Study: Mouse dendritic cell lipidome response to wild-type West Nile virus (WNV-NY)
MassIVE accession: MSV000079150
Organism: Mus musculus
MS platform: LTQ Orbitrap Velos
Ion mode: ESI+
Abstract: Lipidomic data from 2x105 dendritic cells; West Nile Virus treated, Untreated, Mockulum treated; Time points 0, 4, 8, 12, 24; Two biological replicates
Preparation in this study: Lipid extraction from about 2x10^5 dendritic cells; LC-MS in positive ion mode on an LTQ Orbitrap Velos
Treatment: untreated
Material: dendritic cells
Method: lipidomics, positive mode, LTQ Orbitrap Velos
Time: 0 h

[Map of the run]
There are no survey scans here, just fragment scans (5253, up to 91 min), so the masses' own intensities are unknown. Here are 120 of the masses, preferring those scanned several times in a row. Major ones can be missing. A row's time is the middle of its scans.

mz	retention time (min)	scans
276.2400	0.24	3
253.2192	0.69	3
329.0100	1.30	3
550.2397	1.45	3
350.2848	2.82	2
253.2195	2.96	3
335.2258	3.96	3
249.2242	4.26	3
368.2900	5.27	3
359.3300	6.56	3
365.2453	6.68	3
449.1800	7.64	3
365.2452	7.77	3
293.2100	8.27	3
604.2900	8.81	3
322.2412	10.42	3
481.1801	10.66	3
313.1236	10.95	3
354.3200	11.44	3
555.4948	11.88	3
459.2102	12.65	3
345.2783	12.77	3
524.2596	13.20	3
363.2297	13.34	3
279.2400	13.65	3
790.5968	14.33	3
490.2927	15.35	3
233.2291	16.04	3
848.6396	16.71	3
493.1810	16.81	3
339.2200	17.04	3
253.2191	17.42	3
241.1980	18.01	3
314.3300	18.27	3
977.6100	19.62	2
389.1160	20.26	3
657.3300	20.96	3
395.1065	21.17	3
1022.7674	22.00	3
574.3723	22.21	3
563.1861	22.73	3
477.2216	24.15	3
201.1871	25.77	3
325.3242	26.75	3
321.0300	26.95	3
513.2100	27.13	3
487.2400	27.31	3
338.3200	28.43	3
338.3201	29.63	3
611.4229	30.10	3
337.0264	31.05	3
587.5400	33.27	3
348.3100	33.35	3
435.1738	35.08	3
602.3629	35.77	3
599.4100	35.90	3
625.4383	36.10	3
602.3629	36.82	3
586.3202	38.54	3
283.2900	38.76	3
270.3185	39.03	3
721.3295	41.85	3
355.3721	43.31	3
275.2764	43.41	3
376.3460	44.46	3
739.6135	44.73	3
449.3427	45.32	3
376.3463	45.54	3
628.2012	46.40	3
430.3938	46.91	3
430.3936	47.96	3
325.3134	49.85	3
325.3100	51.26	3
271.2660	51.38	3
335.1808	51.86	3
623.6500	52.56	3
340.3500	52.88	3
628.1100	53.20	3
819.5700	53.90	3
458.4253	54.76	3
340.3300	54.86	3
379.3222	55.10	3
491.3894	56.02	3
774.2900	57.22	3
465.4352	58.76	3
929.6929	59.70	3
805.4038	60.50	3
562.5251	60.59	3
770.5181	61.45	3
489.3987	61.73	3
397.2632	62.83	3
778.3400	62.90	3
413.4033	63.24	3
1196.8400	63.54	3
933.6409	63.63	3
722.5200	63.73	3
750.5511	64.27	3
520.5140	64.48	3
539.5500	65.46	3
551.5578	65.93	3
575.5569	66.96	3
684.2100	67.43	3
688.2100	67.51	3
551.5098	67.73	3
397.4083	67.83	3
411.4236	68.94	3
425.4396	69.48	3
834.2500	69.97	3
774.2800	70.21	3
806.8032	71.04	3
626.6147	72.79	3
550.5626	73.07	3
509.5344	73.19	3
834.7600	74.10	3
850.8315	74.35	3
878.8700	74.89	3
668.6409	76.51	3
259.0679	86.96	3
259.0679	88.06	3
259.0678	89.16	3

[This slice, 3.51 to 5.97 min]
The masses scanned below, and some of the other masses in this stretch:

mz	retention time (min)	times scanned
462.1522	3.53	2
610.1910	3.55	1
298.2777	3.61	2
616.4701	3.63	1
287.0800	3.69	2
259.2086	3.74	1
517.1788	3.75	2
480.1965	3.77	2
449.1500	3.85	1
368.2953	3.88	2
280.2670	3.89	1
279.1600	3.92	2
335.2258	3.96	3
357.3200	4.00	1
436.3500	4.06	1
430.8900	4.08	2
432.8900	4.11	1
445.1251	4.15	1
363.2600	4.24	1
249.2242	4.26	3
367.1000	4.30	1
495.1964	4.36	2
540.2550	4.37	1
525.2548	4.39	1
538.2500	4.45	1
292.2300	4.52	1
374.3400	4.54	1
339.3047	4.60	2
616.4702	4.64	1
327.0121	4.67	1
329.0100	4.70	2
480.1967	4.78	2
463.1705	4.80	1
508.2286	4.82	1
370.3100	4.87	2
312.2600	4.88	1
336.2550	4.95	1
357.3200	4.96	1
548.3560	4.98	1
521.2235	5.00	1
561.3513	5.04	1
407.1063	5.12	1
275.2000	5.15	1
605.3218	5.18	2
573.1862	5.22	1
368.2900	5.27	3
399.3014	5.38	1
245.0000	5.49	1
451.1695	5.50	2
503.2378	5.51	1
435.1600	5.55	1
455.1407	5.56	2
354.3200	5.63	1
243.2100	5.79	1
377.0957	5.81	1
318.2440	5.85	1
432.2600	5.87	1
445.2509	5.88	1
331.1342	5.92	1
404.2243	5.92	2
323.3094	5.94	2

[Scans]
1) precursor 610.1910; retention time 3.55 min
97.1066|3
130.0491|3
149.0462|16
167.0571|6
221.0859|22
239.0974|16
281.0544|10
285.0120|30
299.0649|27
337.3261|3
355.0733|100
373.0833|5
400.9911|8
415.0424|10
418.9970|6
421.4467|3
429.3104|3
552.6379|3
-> Likely siloxane background ion.

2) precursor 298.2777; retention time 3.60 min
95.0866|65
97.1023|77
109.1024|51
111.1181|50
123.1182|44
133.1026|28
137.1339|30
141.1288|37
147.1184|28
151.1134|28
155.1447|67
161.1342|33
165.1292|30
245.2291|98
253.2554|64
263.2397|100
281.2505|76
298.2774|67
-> Best ion formula, uncertain: C18H36NO2+.
Candidates, with the chance of each: 5-(Tetradec-5-en-1-yl)oxolan-2-one, CCCCCCCCC=CCCCCC1CCC(=O)O1 as [M+NH4]+, p=6%; amino (Z)-octadec-9-enoate, CCCCCCCCC=CCCCCCCCC(=O)ON as [M+H]+, p=4%; something else, p=90%
Peak assignments: 95.0866 C7H11+; 97.1023 C7H13+; 109.1024 C8H13+ loss of C10H23NO2; 111.1181 C8H15+ loss of C10H21NO2; 123.1182 C9H15+ loss of C9H21NO2; 133.1026 C10H13+; 137.1339 C10H17+ loss of C8H19NO2; 141.1288 C9H17O+ loss of C9H19NO; 147.1184 C11H15+; 151.1134 C10H15O+; 155.1447 C10H19O+ loss of C8H17NO; 161.1342 C12H17+; 245.2291 C18H29+ loss of 2 H2O + NH3; 253.2554 C17H33O+ loss of CH3NO; 263.2397 C18H31O+ loss of H2O + NH3; 281.2505 C18H33O2+ loss of NH3; 298.2774 precursor

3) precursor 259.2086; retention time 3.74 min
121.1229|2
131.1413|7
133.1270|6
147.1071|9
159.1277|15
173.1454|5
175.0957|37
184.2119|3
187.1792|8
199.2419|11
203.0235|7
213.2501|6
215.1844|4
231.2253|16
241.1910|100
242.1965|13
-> Composition C18H27O+; not identified further. This scan alone may not settle the call. Much of the strong signal is not assigned to this ion.

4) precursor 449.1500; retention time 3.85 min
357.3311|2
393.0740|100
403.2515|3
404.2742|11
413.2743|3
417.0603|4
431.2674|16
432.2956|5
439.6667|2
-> Best ion formula, uncertain: C19H31O8P2+. This scan alone may not settle the call. Much of the strong signal is not assigned to this ion.

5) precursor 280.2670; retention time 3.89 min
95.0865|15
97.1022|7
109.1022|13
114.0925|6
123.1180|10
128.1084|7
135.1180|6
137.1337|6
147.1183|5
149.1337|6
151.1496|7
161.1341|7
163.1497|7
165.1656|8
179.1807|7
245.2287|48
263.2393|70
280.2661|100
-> Tentatively the lipid FA 18:2 amide (C18H33NO, [M+H]+).
Peak assignments: 95.0865 C7H11+ loss of C11H23NO; 97.1022 C7H13+ loss of C11H21NO; 109.1022 C8H13+ loss of C10H21NO; 114.0925 C6H12NO+ loss of C12H22; 123.1180 C9H15+ loss of C9H19NO; 128.1084 C7H14NO+ loss of C11H20; 135.1180 C10H15+ loss of C8H19NO; 137.1337 C10H17+ loss of C8H17NO; 147.1183 C11H15+; 149.1337 C11H17+ loss of C7H17NO; 151.1496 C11H19+ loss of C7H15NO; 163.1497 C12H19+ loss of C6H15NO; 165.1656 C12H21+ loss of C6H13NO; 179.1807 C13H23+ loss of C5H11NO; 245.2287 C18H29+ loss of H2O + NH3; 263.2393 C18H31O+ loss of NH3; 280.2661 precursor

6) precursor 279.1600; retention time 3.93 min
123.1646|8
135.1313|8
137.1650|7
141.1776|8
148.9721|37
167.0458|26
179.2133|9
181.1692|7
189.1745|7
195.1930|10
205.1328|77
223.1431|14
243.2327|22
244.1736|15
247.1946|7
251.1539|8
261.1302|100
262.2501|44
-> Composition C16H23O4+; not identified further. This scan alone may not settle the call. Much of the strong signal is not assigned to this ion.

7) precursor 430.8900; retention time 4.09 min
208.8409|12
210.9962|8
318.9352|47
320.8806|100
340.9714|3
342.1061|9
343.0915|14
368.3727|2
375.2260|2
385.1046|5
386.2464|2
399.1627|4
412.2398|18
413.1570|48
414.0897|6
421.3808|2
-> Likely inorganic or metal-containing ion. This scan alone may not settle the call.

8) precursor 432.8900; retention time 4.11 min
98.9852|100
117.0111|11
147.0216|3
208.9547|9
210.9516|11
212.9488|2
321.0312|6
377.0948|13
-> Likely inorganic or metal-containing ion.

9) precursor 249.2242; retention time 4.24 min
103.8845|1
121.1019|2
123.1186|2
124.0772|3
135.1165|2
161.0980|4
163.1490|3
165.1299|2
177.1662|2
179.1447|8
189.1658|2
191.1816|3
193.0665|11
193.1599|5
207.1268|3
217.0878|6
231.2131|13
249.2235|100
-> Losses from the precursor: H2O to 231.2131. Low-mass fragments fit 123.1186 C9H15+. No confident formula. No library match.

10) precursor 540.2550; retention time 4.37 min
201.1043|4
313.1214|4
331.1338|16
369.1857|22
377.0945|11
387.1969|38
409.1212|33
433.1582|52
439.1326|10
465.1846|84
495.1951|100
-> Losses from the precursor: C2H7N to 495.1951. Candidate ion formulas, none certain: C30H39NO6P+, score 0.10. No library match.

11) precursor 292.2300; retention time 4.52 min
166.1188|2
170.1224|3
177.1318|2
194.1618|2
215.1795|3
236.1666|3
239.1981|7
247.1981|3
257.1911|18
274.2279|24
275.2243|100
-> Best ion formula, uncertain: C18H30NO2+. This scan alone may not settle the call.

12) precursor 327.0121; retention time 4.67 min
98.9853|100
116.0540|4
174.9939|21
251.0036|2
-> Best ion formula, uncertain: C9H19Cl3O4P+.
Candidates for C9H18Cl3O4P [M+H]+, with the chance of each: Tris(2-chloropropyl) phosphate, CC(Cl)COP(=O)(OCC(C)Cl)OCC(C)Cl, p=39%; Tris(1-chloro-2-propyl)phosphate, CC(CCl)OP(=O)(OC(C)CCl)OC(C)CCl, p=17%; bis(1-chloropropan-2-yl) 2-chloropropyl phosphate, CC(Cl)COP(=O)(OC(C)CCl)OC(C)CCl, p=6%; 1-chloropropan-2-yl bis(2-chloropropyl) phosphate, CC(Cl)COP(=O)(OCC(C)Cl)OC(C)CCl, p=4%; Tris(3-chloropropyl) phosphate, O=P(OCCCCl)(OCCCCl)OCCCCl, p=4%; something else, p=30%

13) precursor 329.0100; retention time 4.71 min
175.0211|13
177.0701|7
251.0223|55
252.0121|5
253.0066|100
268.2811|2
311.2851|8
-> Candidate ion formulas, none certain: C11H9N2O8S+, score 0.50. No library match.

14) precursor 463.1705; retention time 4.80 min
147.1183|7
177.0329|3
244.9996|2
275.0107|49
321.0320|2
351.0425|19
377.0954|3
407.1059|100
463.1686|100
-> Losses from the precursor: C4H8 to 407.1059. Low-mass fragments fit 147.1183 C11H15+. No confident formula. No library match.

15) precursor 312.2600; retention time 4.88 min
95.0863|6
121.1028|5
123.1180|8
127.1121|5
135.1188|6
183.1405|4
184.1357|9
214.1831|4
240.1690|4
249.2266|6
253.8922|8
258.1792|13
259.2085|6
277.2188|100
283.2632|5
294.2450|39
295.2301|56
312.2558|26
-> Low-mass fragments fit 95.0863 C7H11+. No confident formula. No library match.

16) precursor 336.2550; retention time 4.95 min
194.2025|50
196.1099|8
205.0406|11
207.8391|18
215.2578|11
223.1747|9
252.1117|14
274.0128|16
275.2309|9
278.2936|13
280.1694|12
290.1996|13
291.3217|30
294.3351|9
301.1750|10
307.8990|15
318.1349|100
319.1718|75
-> Best ion formula, uncertain: C20H34NO3+. This scan alone may not settle the call.

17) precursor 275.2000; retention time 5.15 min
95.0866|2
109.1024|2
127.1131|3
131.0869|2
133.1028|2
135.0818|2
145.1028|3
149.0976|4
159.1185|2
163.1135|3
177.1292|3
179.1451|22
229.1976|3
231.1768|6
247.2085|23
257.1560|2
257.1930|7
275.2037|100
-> Best ion formula, uncertain: C18H27O2+.
Peak assignments: 95.0866 C7H11+ loss of C11H16O2; 109.1024 C8H13+ loss of C10H14O2; 127.1131 C8H15O+ loss of C10H12O; 131.0869 C10H11+ loss of C8H16O2; 133.1028 C10H13+ loss of C8H14O2; 135.0818 C9H11O+ loss of C9H16O; 145.1028 C11H13+ loss of C7H14O2; 149.0976 C10H13O+ loss of C8H14O; 159.1185 C12H15+ loss of C6H12O2; 163.1135 C11H15O+ loss of C7H12O; 177.1292 C12H17O+ loss of C6H10O; 179.1451 C12H19O+ loss of C6H8O; 229.1976 C17H25+ loss of CH2O2; 231.1768 C16H23O+ loss of C2H4O; 247.2085 C17H27O+ loss of CO; 257.1930 C18H25O+ loss of H2O; 275.2037 precursor

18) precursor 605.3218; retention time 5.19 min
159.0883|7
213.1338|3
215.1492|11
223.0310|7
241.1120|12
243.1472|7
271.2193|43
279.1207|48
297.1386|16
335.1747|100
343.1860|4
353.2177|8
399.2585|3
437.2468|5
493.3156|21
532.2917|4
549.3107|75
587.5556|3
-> Likely Bis (2,4-di-tert-butylphenyl) pentaerythritol diphosphite, CC(C)(C)c1ccc(OP2OCC3(CO2)COP(Oc2ccc(C(C)(C)C)cc2C(C)(C)C)OC3)c(C(C)(C)C)c1 (C33H50O6P2, [M+H]+). Class: Benzene and substituted derivatives. This scan alone may not settle the call.
Candidates for C33H50O6P2 [M+H]+, with the chance of each: Bis (2,4-di-tert-butylphenyl) pentaerythritol diphosphite, CC(C)(C)c1ccc(OP2OCC3(CO2)COP(Oc2ccc(C(C)(C)C)cc2C(C)(C)C)OC3)c(C(C)(C)C)c1, p=73%; something else, p=27%
Peak assignments: 223.0310 C7H13O4P2+; 279.1207 C22H15+

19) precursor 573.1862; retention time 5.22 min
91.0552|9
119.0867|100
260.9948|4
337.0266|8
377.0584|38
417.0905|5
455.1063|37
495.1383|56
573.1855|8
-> Losses from the precursor: C6H6 to 495.1383. Candidate ion formulas, none certain: C25H33O15+, score 0.67. Top candidate: [M+H]+ of C25H32O15. Under C25H33O15+: peaks explained: 495.1383 C19H27O15+, 455.1063 C16H23O15+, 417.0905 C13H21O15+, 377.0584 C10H17O15+, 119.0867 C9H11+, 91.0552 C7H7+. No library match.

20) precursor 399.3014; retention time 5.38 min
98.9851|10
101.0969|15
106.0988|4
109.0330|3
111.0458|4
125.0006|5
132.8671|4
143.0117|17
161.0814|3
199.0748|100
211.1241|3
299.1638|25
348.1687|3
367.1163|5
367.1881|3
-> Candidate ion formulas, none certain: C18H44N2O5P+, score 0.26. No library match.

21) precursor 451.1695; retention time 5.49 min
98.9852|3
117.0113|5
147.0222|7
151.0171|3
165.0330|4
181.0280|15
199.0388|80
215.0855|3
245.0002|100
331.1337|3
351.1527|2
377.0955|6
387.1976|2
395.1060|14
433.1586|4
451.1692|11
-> Best ion formula, uncertain: C19H33O8P2+.
Peak assignments: 147.0222 C5H8O3P+; 165.0330 C5H10O4P+; 181.0280 C5H10O5P+; 245.0002 C5H11O7P2+; 377.0955 C15H23O7P2+ loss of C4H10O; 395.1060 C15H25O8P2+ loss of C4H8; 433.1586 C19H31O7P2+ loss of H2O; 451.1692 precursor

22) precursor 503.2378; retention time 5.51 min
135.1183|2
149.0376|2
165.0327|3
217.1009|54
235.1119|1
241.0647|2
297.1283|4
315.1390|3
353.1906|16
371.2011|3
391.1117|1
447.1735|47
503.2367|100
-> Losses from the precursor: C4H8 to 447.1735. Candidate ion formulas, none certain: C24H41O7P2+, score 0.13. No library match.

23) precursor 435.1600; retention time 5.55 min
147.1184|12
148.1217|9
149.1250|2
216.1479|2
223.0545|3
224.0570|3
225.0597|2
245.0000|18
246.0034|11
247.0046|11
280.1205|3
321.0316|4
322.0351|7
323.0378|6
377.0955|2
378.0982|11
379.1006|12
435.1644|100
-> Losses from the precursor: C4H8 to 379.1006. Low-mass fragments fit 147.1184 C11H15+. No confident formula. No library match.

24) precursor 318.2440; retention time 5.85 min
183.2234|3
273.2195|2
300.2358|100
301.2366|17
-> Best ion formula, uncertain: C18H33NNaO2+. This ion alone may not settle the call.

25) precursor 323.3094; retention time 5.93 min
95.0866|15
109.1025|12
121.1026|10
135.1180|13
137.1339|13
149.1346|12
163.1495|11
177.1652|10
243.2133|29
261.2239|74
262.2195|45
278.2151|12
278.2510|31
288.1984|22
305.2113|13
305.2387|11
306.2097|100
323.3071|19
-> Losses from the precursor: C2H7N to 278.2510. Low-mass fragments fit 149.1346 C11H17+, 137.1339 C10H17+, 135.1180 C10H15+, 121.1026 C9H13+, 109.1025 C8H13+, 95.0866 C7H11+. No confident formula. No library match.

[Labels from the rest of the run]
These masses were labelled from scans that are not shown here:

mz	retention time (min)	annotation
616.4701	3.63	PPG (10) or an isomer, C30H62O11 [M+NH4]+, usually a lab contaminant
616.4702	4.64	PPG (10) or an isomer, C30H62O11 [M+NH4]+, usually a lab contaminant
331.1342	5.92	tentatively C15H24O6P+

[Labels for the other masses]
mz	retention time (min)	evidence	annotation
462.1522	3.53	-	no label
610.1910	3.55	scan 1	probably a siloxane background ion
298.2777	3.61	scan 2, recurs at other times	tentatively C18H36NO2+ (perhaps background, or a peak's tail)
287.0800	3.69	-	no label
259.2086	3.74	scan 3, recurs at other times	probably C18H27O+ (the spectrum may be mixed) (perhaps background, or a peak's tail)
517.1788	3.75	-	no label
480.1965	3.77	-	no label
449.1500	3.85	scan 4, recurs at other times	tentatively C19H31O8P2+ (the spectrum may be mixed) (perhaps background, or a peak's tail)
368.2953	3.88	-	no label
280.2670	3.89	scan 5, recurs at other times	tentatively FA 18:2 amide, C18H33NO [M+H]+ (perhaps background, or a peak's tail)
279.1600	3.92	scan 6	probably C16H23O4+ (the spectrum may be mixed)
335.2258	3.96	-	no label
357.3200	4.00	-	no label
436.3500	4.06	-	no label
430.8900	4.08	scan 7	probably an inorganic or metal-containing ion
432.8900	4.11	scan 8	probably an inorganic or metal-containing ion
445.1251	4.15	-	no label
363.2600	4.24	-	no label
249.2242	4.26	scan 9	no label
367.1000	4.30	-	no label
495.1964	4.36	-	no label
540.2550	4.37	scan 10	no label
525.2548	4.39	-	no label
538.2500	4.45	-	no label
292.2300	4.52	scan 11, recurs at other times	tentatively C18H30NO2+ (perhaps background, or a peak's tail)
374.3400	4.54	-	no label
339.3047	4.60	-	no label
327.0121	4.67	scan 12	tentatively C9H19Cl3O4P+
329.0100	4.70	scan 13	no label
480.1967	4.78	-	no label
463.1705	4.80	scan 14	no label
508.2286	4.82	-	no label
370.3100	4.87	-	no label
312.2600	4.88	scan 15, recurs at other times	no label (perhaps background, or a peak's tail)
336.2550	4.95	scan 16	tentatively C20H34NO3+
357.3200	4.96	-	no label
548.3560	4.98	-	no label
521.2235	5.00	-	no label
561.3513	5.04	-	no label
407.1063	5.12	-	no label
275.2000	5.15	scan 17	tentatively C18H27O2+
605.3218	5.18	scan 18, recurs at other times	likely Bis (2,4-di-tert-butylphenyl) pentaerythritol diphosphite, C33H50O6P2 [M+H]+, usually a lab contaminant (perhaps background, or a peak's tail)
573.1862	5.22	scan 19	no label
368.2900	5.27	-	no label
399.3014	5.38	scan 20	no label
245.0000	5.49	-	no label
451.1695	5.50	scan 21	tentatively C19H33O8P2+
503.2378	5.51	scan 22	no label
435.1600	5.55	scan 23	no label
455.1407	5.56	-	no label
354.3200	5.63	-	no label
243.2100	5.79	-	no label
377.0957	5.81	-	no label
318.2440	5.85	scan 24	tentatively C18H33NNaO2+
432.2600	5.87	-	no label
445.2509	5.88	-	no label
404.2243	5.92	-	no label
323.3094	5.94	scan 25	no label